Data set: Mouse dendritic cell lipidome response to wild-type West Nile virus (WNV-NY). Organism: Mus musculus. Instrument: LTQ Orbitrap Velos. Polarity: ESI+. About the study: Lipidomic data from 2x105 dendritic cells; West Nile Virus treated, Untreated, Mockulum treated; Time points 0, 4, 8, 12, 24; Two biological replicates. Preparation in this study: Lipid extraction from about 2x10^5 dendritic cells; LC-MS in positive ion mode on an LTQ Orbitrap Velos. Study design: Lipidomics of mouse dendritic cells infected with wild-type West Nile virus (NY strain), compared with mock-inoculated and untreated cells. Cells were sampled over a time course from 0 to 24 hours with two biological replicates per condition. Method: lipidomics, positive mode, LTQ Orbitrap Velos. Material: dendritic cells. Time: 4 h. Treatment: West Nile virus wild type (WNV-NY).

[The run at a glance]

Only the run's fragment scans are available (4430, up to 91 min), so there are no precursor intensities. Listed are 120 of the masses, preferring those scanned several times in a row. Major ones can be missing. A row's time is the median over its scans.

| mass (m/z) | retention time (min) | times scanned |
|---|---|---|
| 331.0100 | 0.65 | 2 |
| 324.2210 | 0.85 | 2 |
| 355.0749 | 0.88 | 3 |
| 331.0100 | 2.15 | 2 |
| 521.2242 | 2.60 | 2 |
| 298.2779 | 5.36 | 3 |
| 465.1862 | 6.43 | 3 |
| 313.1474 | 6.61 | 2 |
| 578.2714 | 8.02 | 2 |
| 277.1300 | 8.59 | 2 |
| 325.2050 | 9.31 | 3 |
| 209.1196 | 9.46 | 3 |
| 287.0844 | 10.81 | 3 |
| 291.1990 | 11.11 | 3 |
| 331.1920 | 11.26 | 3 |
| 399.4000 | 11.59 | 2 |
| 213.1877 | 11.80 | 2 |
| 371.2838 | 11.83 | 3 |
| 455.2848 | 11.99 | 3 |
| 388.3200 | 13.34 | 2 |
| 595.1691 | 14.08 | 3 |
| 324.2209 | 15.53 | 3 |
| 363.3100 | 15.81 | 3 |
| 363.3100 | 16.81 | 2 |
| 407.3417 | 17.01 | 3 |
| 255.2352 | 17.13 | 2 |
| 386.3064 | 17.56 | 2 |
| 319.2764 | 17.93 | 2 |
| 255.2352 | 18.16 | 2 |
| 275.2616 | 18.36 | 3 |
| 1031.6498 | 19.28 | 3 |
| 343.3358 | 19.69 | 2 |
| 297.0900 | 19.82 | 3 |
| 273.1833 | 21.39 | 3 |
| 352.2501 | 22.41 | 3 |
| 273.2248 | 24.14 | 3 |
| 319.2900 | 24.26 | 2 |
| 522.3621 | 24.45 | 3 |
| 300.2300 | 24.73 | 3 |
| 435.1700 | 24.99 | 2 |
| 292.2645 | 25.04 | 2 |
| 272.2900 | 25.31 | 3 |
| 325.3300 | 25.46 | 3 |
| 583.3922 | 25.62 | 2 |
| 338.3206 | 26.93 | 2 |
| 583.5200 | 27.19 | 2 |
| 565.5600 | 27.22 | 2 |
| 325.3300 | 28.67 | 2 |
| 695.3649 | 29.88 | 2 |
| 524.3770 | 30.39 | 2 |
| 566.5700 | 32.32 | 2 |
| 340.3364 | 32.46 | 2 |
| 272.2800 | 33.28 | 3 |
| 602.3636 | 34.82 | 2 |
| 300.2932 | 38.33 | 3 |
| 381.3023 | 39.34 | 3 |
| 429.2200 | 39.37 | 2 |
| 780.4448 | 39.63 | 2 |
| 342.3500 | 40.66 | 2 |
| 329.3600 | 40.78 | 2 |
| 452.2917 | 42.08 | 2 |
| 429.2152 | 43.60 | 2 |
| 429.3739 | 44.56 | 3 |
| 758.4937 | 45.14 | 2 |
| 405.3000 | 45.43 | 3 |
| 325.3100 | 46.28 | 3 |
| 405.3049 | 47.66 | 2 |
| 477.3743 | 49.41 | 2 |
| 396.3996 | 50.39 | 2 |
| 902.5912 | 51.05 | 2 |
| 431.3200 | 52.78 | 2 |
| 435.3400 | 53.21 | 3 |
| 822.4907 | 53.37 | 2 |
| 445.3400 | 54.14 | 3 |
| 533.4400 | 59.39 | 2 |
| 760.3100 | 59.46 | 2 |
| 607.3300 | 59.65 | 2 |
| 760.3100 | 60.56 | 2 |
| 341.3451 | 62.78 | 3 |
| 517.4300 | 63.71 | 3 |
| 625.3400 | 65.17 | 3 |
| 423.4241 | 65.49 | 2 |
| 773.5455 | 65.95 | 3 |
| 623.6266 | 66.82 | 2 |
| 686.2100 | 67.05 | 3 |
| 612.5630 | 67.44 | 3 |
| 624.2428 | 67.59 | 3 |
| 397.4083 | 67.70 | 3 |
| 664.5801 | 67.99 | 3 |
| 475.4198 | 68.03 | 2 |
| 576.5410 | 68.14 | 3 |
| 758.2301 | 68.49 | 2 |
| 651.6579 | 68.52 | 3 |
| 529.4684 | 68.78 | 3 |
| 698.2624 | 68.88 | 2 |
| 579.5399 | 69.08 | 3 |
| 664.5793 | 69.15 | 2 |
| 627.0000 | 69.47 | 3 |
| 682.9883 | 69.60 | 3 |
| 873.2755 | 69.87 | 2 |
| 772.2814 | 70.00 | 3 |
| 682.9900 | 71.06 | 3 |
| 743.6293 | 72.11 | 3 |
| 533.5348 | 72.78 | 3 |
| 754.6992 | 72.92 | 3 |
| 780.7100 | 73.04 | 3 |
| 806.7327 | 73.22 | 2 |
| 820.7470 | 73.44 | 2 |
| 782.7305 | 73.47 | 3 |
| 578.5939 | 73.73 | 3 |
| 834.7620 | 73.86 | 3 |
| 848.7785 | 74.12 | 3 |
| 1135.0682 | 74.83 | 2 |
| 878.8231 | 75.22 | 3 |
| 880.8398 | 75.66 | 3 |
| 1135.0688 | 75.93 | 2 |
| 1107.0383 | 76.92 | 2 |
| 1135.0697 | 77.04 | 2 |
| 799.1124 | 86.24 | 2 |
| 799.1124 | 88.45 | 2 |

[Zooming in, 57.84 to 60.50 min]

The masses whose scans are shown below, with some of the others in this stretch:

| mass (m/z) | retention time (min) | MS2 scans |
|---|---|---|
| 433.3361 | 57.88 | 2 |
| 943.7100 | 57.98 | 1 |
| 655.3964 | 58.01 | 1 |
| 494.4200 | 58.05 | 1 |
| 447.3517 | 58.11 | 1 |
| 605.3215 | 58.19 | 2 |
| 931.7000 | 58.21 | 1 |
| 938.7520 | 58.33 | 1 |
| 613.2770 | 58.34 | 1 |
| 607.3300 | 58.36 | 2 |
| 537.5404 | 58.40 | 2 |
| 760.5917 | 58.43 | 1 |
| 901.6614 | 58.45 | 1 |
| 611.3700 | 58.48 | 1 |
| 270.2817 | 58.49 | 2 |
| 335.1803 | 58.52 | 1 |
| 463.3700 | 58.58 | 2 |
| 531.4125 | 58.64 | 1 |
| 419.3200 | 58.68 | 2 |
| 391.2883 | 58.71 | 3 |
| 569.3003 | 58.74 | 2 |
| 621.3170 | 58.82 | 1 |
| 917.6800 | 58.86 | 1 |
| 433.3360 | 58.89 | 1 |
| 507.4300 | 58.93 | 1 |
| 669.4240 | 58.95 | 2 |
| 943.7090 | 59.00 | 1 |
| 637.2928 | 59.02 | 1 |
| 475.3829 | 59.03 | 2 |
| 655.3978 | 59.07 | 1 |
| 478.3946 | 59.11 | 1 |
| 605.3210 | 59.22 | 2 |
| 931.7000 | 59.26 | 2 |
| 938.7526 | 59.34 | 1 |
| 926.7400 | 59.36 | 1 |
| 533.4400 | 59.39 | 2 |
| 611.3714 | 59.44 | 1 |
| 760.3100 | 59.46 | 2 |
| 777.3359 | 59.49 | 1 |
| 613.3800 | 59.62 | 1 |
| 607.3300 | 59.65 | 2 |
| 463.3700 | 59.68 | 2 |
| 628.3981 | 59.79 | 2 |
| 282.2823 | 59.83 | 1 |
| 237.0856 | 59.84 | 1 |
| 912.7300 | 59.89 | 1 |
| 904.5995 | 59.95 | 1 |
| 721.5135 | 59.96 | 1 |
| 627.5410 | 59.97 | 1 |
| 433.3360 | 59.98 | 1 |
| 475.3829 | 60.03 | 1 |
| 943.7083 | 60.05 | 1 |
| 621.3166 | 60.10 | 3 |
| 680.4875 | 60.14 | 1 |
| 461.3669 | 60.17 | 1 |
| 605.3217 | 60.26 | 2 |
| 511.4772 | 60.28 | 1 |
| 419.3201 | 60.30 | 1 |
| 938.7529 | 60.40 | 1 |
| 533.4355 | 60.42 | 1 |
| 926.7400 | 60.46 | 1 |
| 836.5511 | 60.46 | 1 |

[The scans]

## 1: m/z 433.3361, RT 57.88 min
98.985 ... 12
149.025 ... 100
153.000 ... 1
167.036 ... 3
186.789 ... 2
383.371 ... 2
Ion C27H45O4+, likely [M+H]+ of C27H44O4; structure open. Confidence 0.75.
Possible structures for C27H44O4 [M+H]+ (probability):
  10% 2-O-decyl 1-O-nonyl benzene-1,2-dicarboxylate, CCCCCCCCCCOC(=O)c1ccccc1C(=O)OCCCCCCCCC
  90% something else
Peak assignments:
  149.025 C8H5O3+

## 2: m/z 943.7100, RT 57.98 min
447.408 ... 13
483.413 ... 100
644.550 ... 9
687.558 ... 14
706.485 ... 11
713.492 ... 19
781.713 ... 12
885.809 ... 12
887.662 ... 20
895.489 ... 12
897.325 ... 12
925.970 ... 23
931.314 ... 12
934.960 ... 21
Best ion formula, uncertain: C58H96NaO8+. Another ion of the same compound would help confirm this.

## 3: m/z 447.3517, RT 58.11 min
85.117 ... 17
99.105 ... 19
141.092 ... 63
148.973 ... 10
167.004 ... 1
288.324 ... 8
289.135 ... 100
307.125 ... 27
Ion C28H47O4+, likely [M+H]+ of C28H46O4; structure open. Some main peaks are unassigned, so the spectrum may be mixed.

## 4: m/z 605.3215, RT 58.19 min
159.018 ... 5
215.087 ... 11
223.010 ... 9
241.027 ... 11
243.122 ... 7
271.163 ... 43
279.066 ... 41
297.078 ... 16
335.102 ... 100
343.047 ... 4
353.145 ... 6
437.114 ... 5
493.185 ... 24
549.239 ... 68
Ion formula C33H51O6P2+; adduct and structure open. This scan alone may not settle the call.

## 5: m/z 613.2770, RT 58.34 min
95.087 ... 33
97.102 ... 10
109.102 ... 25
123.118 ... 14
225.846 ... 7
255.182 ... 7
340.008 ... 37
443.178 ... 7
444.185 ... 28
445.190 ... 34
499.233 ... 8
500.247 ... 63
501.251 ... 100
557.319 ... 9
Candidate ion formulas, none certain: C27H41N4O12+ 0.09. By mass alone: 123.118 C9H15+, 109.102 C8H13+, 97.102 C7H13+, 95.087 C7H11+.

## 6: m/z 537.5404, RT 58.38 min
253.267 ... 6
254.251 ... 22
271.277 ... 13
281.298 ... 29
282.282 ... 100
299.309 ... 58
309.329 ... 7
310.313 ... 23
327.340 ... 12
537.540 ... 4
Ion C34H69N2O2+, likely [M+H]+ of C34H68N2O2; structure open. Confidence 0.99.
Peak assignments:
  253.267 C16H33N2+
  254.251 C16H32NO+
  271.277 C16H35N2O+
  281.298 C18H37N2+
  282.282 C18H36NO+
  299.309 C18H39N2O+
  309.329 C20H41N2+
  310.313 C20H40NO+
  327.340 C20H43N2O+
  537.540 C34H69N2O2+ (precursor)

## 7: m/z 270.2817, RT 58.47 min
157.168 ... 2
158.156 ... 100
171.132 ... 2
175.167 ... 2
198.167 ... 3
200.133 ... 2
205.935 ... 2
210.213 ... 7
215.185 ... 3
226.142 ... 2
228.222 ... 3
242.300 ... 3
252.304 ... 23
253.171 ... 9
Best ion formula, uncertain: C17H36NO+. Confidence 0.88.
Peak assignments:
  158.156 C9H20NO+

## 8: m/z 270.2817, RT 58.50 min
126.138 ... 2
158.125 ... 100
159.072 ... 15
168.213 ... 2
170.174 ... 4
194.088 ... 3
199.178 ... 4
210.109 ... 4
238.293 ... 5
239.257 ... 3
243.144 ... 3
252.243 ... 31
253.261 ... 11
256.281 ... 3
Best ion formula, uncertain: C17H36NO+. Some main peaks are unassigned, so the spectrum may be mixed.

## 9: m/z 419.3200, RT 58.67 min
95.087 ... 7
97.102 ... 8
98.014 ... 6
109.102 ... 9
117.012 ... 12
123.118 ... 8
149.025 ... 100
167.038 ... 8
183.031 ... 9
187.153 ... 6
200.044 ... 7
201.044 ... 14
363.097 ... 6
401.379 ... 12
Ion C26H43O4+, likely [M+H]+ of C26H42O4; structure open. Confidence 0.77.
Possible structures for C26H42O4 [M+H]+ (probability):
  9% Diisononyl phthalate, CC(C)CCCCCCOC(=O)c1ccccc1C(=O)OCCCCCCC(C)C
  6% Dinonyl phthalate, CCCCCCCCCOC(=O)c1ccccc1C(=O)OCCCCCCCCC
  6% Octyl decyl phthalate, CCCCCCCCCCOC(=O)c1ccccc1C(=O)OCCCCCCCC
  4% bis(2-ethylheptyl) benzene-1,2-dicarboxylate, CCCCCC(CC)COC(=O)c1ccccc1C(=O)OCC(CC)CCCCC
  3% 2-octadecoxycarbonylbenzoic acid, CCCCCCCCCCCCCCCCCCOC(=O)c1ccccc1C(=O)O
  72% something else
Peak assignments:
  95.087 C7H11+
  97.102 C7H13+
  109.102 C8H13+
  123.118 C9H15+
  149.025 C8H5O3+

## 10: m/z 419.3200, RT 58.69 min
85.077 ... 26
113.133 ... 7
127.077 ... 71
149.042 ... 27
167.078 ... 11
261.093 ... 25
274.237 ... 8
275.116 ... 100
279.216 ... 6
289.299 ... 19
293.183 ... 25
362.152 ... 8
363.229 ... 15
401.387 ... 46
Ion formula C26H43O4+; adduct and structure open. This scan alone may not settle the call. Some main peaks are unassigned, so the spectrum may be mixed.

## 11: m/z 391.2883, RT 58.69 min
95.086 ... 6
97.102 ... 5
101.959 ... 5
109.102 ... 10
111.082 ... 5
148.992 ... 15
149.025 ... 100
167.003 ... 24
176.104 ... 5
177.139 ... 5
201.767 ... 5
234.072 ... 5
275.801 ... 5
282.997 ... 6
Ion formula C24H39O4+; adduct and structure open. Confidence 0.92. Class: Benzene and substituted derivatives.
Possible structures for C24H38O4 [M+H]+ (probability):
  6% Diisooctyl phthalate, CC(C)CCCCCOC(=O)c1ccccc1C(=O)OCCCCCC(C)C
  6% Dioctyl Phthalate, CCCCCCCCOC(=O)c1ccccc1C(=O)OCCCCCCCC
  5% Di-n-2-propylpentylphthalate, CCCC(CCC)COC(=O)c1ccccc1C(=O)OCC(CCC)CCC
  83% something else
Peak assignments:
  95.086 C7H11+
  97.102 C7H13+
  109.102 C8H13+
  111.082 C7H11O+
  149.025 C8H5O3+

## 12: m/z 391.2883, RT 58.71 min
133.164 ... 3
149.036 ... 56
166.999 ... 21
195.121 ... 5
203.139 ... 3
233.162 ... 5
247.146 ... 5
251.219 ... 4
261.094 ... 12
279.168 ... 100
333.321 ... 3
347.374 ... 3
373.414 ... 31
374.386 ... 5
Ion formula C24H39O4+; adduct and structure open. This scan alone may not settle the call. Some main peaks are unassigned, so the spectrum may be mixed.

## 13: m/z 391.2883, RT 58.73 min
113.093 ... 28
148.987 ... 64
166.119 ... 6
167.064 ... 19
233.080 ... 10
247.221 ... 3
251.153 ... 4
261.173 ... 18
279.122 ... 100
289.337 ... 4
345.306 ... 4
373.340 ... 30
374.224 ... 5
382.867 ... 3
Ion formula C24H39O4+; adduct and structure open. This scan alone may not settle the call. Some main peaks are unassigned, so the spectrum may be mixed.

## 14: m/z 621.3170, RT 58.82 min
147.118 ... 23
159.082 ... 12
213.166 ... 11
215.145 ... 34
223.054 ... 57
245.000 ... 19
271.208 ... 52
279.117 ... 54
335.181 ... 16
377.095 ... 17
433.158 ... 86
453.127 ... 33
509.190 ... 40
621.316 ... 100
Ion C33H51O7P2+, likely [M+H]+ of C33H50O7P2; structure open. Confidence 0.95.
Peak assignments:
  147.118 C11H15+
  159.082 C11H11O+
  213.166 C16H21+
  215.145 C15H19O+
  223.054 C11H12O3P+
  245.000 C5H11O7P2+
  271.208 C19H27O+
  279.117 C15H20O3P+
  335.181 C19H28O3P+
  377.095 C15H23O7P2+
  433.158 C19H31O7P2+
  453.127 C21H27O7P2+
  509.190 C25H35O7P2+
  621.316 C33H51O7P2+ (precursor)

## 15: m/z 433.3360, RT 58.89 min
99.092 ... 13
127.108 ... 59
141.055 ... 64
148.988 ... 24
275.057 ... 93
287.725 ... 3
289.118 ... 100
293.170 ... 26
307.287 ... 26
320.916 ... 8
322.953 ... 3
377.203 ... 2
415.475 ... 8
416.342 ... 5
Best ion formula, uncertain: C27H45O4+. This scan alone may not settle the call. Some main peaks are unassigned, so the spectrum may be mixed.

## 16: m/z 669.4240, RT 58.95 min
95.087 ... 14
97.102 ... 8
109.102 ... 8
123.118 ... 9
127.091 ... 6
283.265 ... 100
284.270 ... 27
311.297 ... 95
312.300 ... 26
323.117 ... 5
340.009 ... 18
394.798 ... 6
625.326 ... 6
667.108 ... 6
Candidate ion formulas, none certain: C34H62NaO11+ 0.11. By mass alone: 123.118 C9H15+, 109.102 C8H13+, 97.102 C7H13+, 95.087 C7H11+.

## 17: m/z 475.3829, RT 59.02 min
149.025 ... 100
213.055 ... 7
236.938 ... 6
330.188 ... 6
Tentatively Diundecyl phthalate, CCCCCCCCCCCOC(=O)c1ccccc1C(=O)OCCCCCCCCCCC or a related isomer (C30H50O4, [M+H]+). Confidence 0.53.
Possible structures for C30H50O4 [M+H]+ (probability):
  38% Diundecyl phthalate, CCCCCCCCCCCOC(=O)c1ccccc1C(=O)OCCCCCCCCCCC
  4% bis(9-methyldecyl) benzene-1,2-dicarboxylate, CC(C)CCCCCCCCOC(=O)c1ccccc1C(=O)OCCCCCCCCC(C)C
  58% something else
Peak assignments:
  149.025 C8H5O3+

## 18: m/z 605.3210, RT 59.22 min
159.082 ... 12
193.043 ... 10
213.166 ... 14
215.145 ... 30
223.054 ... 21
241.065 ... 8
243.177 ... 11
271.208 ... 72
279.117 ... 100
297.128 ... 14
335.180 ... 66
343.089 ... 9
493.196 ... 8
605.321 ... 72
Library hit: Bis (2,4-di-tert-butylphenyl) pentaerythritol diphosphite; C33H50O6P2; [M+H]+; CC(C)(C)c1ccc(OP2OCC3(CO2)COP(Oc2ccc(C(C)(C)C)cc2C(C)(C)C)OC3)c(C(C)(C)C)c1.
Peak assignments:
  159.082 C11H11O+
  213.166 C16H21+
  215.145 C15H19O+
  223.054 C11H12O3P+
  243.177 C17H23O+
  271.208 C19H27O+
  279.117 C15H20O3P+
  335.180 C19H28O3P+
  605.321 C33H51O6P2+ (precursor)

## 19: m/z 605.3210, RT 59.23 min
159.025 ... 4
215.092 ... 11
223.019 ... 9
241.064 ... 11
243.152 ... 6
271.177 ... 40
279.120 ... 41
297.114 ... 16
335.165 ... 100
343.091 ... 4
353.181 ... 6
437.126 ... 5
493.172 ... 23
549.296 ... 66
Ion formula C33H51O6P2+; adduct and structure open. This scan alone may not settle the call.

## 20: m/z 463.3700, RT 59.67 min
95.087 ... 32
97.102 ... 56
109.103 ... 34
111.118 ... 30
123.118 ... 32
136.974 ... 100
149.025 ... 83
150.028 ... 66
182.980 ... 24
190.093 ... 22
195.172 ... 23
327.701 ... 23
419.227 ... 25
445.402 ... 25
By mass alone: 123.118 C9H15+, 111.118 C8H15+, 109.103 C8H13+, 97.102 C7H13+, 95.087 C7H11+.

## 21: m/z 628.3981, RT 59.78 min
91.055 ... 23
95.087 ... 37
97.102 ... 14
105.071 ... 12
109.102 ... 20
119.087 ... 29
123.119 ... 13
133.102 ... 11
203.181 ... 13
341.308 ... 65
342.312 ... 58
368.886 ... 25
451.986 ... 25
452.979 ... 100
By mass alone: 133.102 C10H13+, 123.119 C9H15+, 119.087 C9H11+, 109.102 C8H13+, 105.071 C8H9+, 97.102 C7H13+, 95.087 C7H11+, 91.055 C7H7+. Commonly read as 91.055 (benzyl or tropylium), though other structures fit.

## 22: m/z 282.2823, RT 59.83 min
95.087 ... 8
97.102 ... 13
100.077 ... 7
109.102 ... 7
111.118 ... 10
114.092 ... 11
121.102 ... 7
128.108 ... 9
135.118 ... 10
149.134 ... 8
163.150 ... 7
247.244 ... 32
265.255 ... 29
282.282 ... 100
Tentatively the lipid FA 18:1 amide (C18H35NO, [M+H]+). Confidence 0.50.
Peak assignments:
  95.087 C7H11+
  97.102 C7H13+
  100.077 C5H10NO+
  109.102 C8H13+
  111.118 C8H15+
  114.092 C6H12NO+
  121.102 C9H13+
  128.108 C7H14NO+
  135.118 C10H15+
  149.134 C11H17+
  247.244 C18H31+
  265.255 C18H33O+
  282.282 C18H36NO+ (precursor)

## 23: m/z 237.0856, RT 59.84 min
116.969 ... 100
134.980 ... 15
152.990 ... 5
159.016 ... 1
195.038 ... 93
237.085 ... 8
Likely calcium adduct ion: CaC8H21O3S+. Confidence 0.93.

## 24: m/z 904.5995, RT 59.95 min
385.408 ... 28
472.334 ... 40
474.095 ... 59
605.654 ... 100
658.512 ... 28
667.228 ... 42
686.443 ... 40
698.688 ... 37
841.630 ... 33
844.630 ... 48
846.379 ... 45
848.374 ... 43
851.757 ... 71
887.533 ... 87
Best ion formula, uncertain: C47H87NO13P+.

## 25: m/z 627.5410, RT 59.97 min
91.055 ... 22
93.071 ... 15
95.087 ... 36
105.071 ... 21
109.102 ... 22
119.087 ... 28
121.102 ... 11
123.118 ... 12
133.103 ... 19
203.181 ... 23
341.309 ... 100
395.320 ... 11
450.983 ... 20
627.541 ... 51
Best ion formula, uncertain: C41H71O4+.
Peak assignments:
  91.055 C7H7+
  93.071 C7H9+
  95.087 C7H11+
  105.071 C8H9+
  109.102 C8H13+
  119.087 C9H11+
  121.102 C9H13+
  123.118 C9H15+
  133.103 C10H13+
  203.181 C15H23+
  341.309 C21H41O3+
  395.320 C24H43O4+
  627.541 C41H71O4+ (precursor)

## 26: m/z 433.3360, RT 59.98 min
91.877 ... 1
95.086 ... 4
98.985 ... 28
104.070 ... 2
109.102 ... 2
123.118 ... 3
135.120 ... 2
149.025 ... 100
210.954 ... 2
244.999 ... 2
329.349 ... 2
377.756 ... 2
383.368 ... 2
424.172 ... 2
Best ion formula, uncertain: C27H45O4+. Confidence 0.58.
Possible structures for C27H44O4 [M+H]+ (probability):
  16% 2-O-decyl 1-O-nonyl benzene-1,2-dicarboxylate, CCCCCCCCCCOC(=O)c1ccccc1C(=O)OCCCCCCCCC
  84% something else
Peak assignments:
  149.025 C8H5O3+

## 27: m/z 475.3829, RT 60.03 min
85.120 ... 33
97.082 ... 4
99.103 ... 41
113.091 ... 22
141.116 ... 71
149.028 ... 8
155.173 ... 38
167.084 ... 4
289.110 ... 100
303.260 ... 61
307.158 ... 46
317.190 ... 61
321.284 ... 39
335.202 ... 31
Best ion formula, uncertain: C30H51O4+. This scan alone may not settle the call. Some main peaks are unassigned, so the spectrum may be mixed.

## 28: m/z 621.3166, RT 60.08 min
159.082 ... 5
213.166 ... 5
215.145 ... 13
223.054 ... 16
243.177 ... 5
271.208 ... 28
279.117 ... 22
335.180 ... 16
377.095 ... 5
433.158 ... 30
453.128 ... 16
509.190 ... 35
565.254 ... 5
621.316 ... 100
Ion C33H51O7P2+, likely [M+H]+ of C33H50O7P2; structure open. Confidence 0.96. Class: Benzene and substituted derivatives.
Peak assignments:
  159.082 C11H11O+
  213.166 C16H21+
  215.145 C15H19O+
  223.054 C11H12O3P+
  243.177 C17H23O+
  271.208 C19H27O+
  279.117 C15H20O3P+
  335.180 C19H28O3P+
  377.095 C15H23O7P2+
  433.158 C19H31O7P2+
  453.128 C21H27O7P2+
  509.190 C25H35O7P2+
  565.254 C29H43O7P2+
  621.316 C33H51O7P2+ (precursor)

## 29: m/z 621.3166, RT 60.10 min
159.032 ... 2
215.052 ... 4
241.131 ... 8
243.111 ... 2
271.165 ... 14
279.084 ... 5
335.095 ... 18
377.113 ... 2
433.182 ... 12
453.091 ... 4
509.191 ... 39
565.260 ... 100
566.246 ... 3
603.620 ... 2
Ion formula C33H51O7P2+; adduct and structure open. This scan alone may not settle the call.

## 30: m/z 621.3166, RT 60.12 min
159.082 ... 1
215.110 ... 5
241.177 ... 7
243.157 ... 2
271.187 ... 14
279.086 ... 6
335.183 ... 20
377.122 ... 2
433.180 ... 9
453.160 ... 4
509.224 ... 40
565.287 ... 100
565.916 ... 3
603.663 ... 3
Ion formula C33H51O7P2+; adduct and structure open. This scan alone may not settle the call.

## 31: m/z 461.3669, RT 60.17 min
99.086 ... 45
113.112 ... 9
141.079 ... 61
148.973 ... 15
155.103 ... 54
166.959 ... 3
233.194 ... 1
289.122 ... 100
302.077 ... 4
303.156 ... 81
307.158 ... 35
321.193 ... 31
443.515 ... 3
Best ion formula, uncertain: C29H49O4+. This scan alone may not settle the call. Some main peaks are unassigned, so the spectrum may be mixed.

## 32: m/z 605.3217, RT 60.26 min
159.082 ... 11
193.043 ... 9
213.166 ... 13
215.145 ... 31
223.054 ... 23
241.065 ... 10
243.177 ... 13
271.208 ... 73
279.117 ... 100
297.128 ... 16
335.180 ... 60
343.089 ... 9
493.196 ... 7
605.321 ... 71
Bis (2,4-di-tert-butylphenyl) pentaerythritol diphosphite, CC(C)(C)c1ccc(OP2OCC3(CO2)COP(Oc2ccc(C(C)(C)C)cc2C(C)(C)C)OC3)c(C(C)(C)C)c1 or a close isomer (C33H50O6P2, [M+H]+). Confidence 0.91. Class: Benzene and substituted derivatives.
Possible structures for C33H50O6P2 [M+H]+ (probability):
  41% Bis (2,4-di-tert-butylphenyl) pentaerythritol diphosphite, CC(C)(C)c1ccc(OP2OCC3(CO2)COP(Oc2ccc(C(C)(C)C)cc2C(C)(C)C)OC3)c(C(C)(C)C)c1
  59% something else
Peak assignments:
  159.082 C11H11O+
  213.166 C16H21+
  215.145 C15H19O+
  223.054 C11H12O3P+
  243.177 C17H23O+
  271.208 C19H27O+
  279.117 C15H20O3P+
  335.180 C19H28O3P+
  343.089 C15H21O5P2+
  493.196 C25H35O6P2+
  605.321 C33H51O6P2+ (precursor)

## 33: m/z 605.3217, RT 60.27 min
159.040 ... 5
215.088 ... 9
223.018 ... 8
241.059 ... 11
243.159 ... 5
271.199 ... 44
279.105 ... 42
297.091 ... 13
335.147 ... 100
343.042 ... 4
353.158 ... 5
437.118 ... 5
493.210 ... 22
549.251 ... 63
Ion formula C33H51O6P2+; adduct and structure open. This scan alone may not settle the call.

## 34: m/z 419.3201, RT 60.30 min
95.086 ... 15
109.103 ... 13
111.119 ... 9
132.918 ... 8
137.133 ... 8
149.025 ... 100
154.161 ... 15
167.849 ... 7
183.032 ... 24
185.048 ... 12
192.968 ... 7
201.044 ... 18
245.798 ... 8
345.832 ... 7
Ion formula C26H43O4+; adduct and structure open. Confidence 0.94.
Peak assignments:
  95.086 C7H11+
  109.103 C8H13+
  111.119 C8H15+
  137.133 C10H17+
  149.025 C8H5O3+

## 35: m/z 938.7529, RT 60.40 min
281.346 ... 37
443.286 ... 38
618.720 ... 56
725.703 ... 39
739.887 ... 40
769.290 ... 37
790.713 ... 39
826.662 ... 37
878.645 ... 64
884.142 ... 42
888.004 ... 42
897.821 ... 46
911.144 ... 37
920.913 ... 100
Best ion formula, uncertain: C58H100NO8+. Another ion of the same compound would help confirm this.

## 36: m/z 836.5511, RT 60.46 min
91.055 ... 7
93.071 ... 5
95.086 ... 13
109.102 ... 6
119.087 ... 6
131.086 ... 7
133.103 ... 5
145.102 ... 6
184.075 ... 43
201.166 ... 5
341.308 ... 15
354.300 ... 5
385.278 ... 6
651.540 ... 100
[M+H]+ of PS 40:6, C46H78NO10P (rule-based lipid annotation).
Peak assignments:
  91.055 C7H7+
  93.071 C7H9+
  95.086 C7H11+
  109.102 C8H13+
  119.087 C9H11+
  131.086 C10H11+
  133.103 C10H13+
  145.102 C11H13+
  201.166 C15H21+
  341.308 C21H41O3+
  385.278 C25H37O3+

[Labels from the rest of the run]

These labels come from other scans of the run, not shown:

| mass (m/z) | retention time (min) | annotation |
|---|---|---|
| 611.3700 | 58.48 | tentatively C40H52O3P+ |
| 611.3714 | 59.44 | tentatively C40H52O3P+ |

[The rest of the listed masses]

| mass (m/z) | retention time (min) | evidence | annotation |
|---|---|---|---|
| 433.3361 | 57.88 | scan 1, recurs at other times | probably C27H44O4 [M+H]+ (perhaps background, or a peak's tail) |
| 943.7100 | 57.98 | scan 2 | tentatively C58H96NaO8+ |
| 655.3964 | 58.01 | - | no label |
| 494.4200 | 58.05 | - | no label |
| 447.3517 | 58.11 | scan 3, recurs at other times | probably C28H46O4 [M+H]+ (the spectrum may be mixed) (perhaps background, or a peak's tail) |
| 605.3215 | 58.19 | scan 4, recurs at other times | probably C33H51O6P2+ (perhaps background, or a peak's tail) |
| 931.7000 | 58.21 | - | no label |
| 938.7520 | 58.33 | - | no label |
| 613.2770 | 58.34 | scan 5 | no label |
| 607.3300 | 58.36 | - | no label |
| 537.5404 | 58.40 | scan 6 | probably C34H68N2O2 [M+H]+ |
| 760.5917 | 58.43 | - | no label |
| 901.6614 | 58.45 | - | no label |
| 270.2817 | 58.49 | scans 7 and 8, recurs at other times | tentatively C17H36NO+ (perhaps background, or a peak's tail) |
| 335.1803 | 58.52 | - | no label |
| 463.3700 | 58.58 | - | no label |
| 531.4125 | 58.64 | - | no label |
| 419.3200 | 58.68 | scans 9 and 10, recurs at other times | probably C26H42O4 [M+H]+ (perhaps background, or a peak's tail) |
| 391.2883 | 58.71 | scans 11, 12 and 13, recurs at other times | C24H39O4+ (perhaps background, or a peak's tail) |
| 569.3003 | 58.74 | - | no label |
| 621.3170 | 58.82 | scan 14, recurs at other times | probably C33H50O7P2 [M+H]+ (perhaps background, or a peak's tail) |
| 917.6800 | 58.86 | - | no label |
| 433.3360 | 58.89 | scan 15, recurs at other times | tentatively C27H45O4+ (the spectrum may be mixed) (perhaps background, or a peak's tail) |
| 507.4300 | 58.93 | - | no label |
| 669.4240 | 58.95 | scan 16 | no label |
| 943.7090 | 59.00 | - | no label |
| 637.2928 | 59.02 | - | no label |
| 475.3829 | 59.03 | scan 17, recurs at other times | tentatively Diundecyl phthalate or an isomer, C30H50O4 [M+H]+, usually a lab contaminant (perhaps background, or a peak's tail) |
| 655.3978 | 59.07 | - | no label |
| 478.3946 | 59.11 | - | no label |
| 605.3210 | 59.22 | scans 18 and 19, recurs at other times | putatively Bis (2,4-di-tert-butylphenyl) pentaerythritol diphosphite, C33H50O6P2 [M+H]+, usually a lab contaminant (perhaps background, or a peak's tail) |
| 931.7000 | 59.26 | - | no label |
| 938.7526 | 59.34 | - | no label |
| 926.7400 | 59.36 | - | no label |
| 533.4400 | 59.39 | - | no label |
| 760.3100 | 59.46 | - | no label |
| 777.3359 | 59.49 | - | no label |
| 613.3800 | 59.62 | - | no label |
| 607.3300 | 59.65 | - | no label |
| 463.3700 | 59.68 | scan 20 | no label |
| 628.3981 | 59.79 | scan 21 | no label |
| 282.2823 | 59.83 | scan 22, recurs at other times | tentatively FA 18:1 amide, C18H35NO [M+H]+, usually a lab contaminant (perhaps background, or a peak's tail) |
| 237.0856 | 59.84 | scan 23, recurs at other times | probably a calcium adduct ion (perhaps background, or a peak's tail) |
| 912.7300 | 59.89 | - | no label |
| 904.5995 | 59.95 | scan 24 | tentatively C47H87NO13P+ |
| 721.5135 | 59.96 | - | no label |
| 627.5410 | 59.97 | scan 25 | tentatively C41H71O4+ |
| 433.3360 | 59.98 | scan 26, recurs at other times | tentatively C27H45O4+ (perhaps background, or a peak's tail) |
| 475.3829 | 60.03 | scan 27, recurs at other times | tentatively C30H51O4+ (the spectrum may be mixed) (perhaps background, or a peak's tail) |
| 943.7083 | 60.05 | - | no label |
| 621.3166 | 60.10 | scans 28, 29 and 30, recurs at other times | probably C33H50O7P2 [M+H]+ (perhaps background, or a peak's tail) |
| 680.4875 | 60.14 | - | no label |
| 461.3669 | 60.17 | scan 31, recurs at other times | tentatively C29H49O4+ (the spectrum may be mixed) (perhaps background, or a peak's tail) |
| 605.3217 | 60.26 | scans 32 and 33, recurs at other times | Bis (2,4-di-tert-butylphenyl) pentaerythritol diphosphite or an isomer, C33H50O6P2 [M+H]+, usually a lab contaminant (perhaps background, or a peak's tail) |
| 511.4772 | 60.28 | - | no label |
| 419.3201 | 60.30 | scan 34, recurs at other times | C26H43O4+ (perhaps background, or a peak's tail) |
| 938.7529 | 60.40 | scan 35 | tentatively C58H100NO8+ |
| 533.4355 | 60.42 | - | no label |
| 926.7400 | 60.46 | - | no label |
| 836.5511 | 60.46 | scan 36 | PS 40:6, C46H78NO10P [M+H]+ |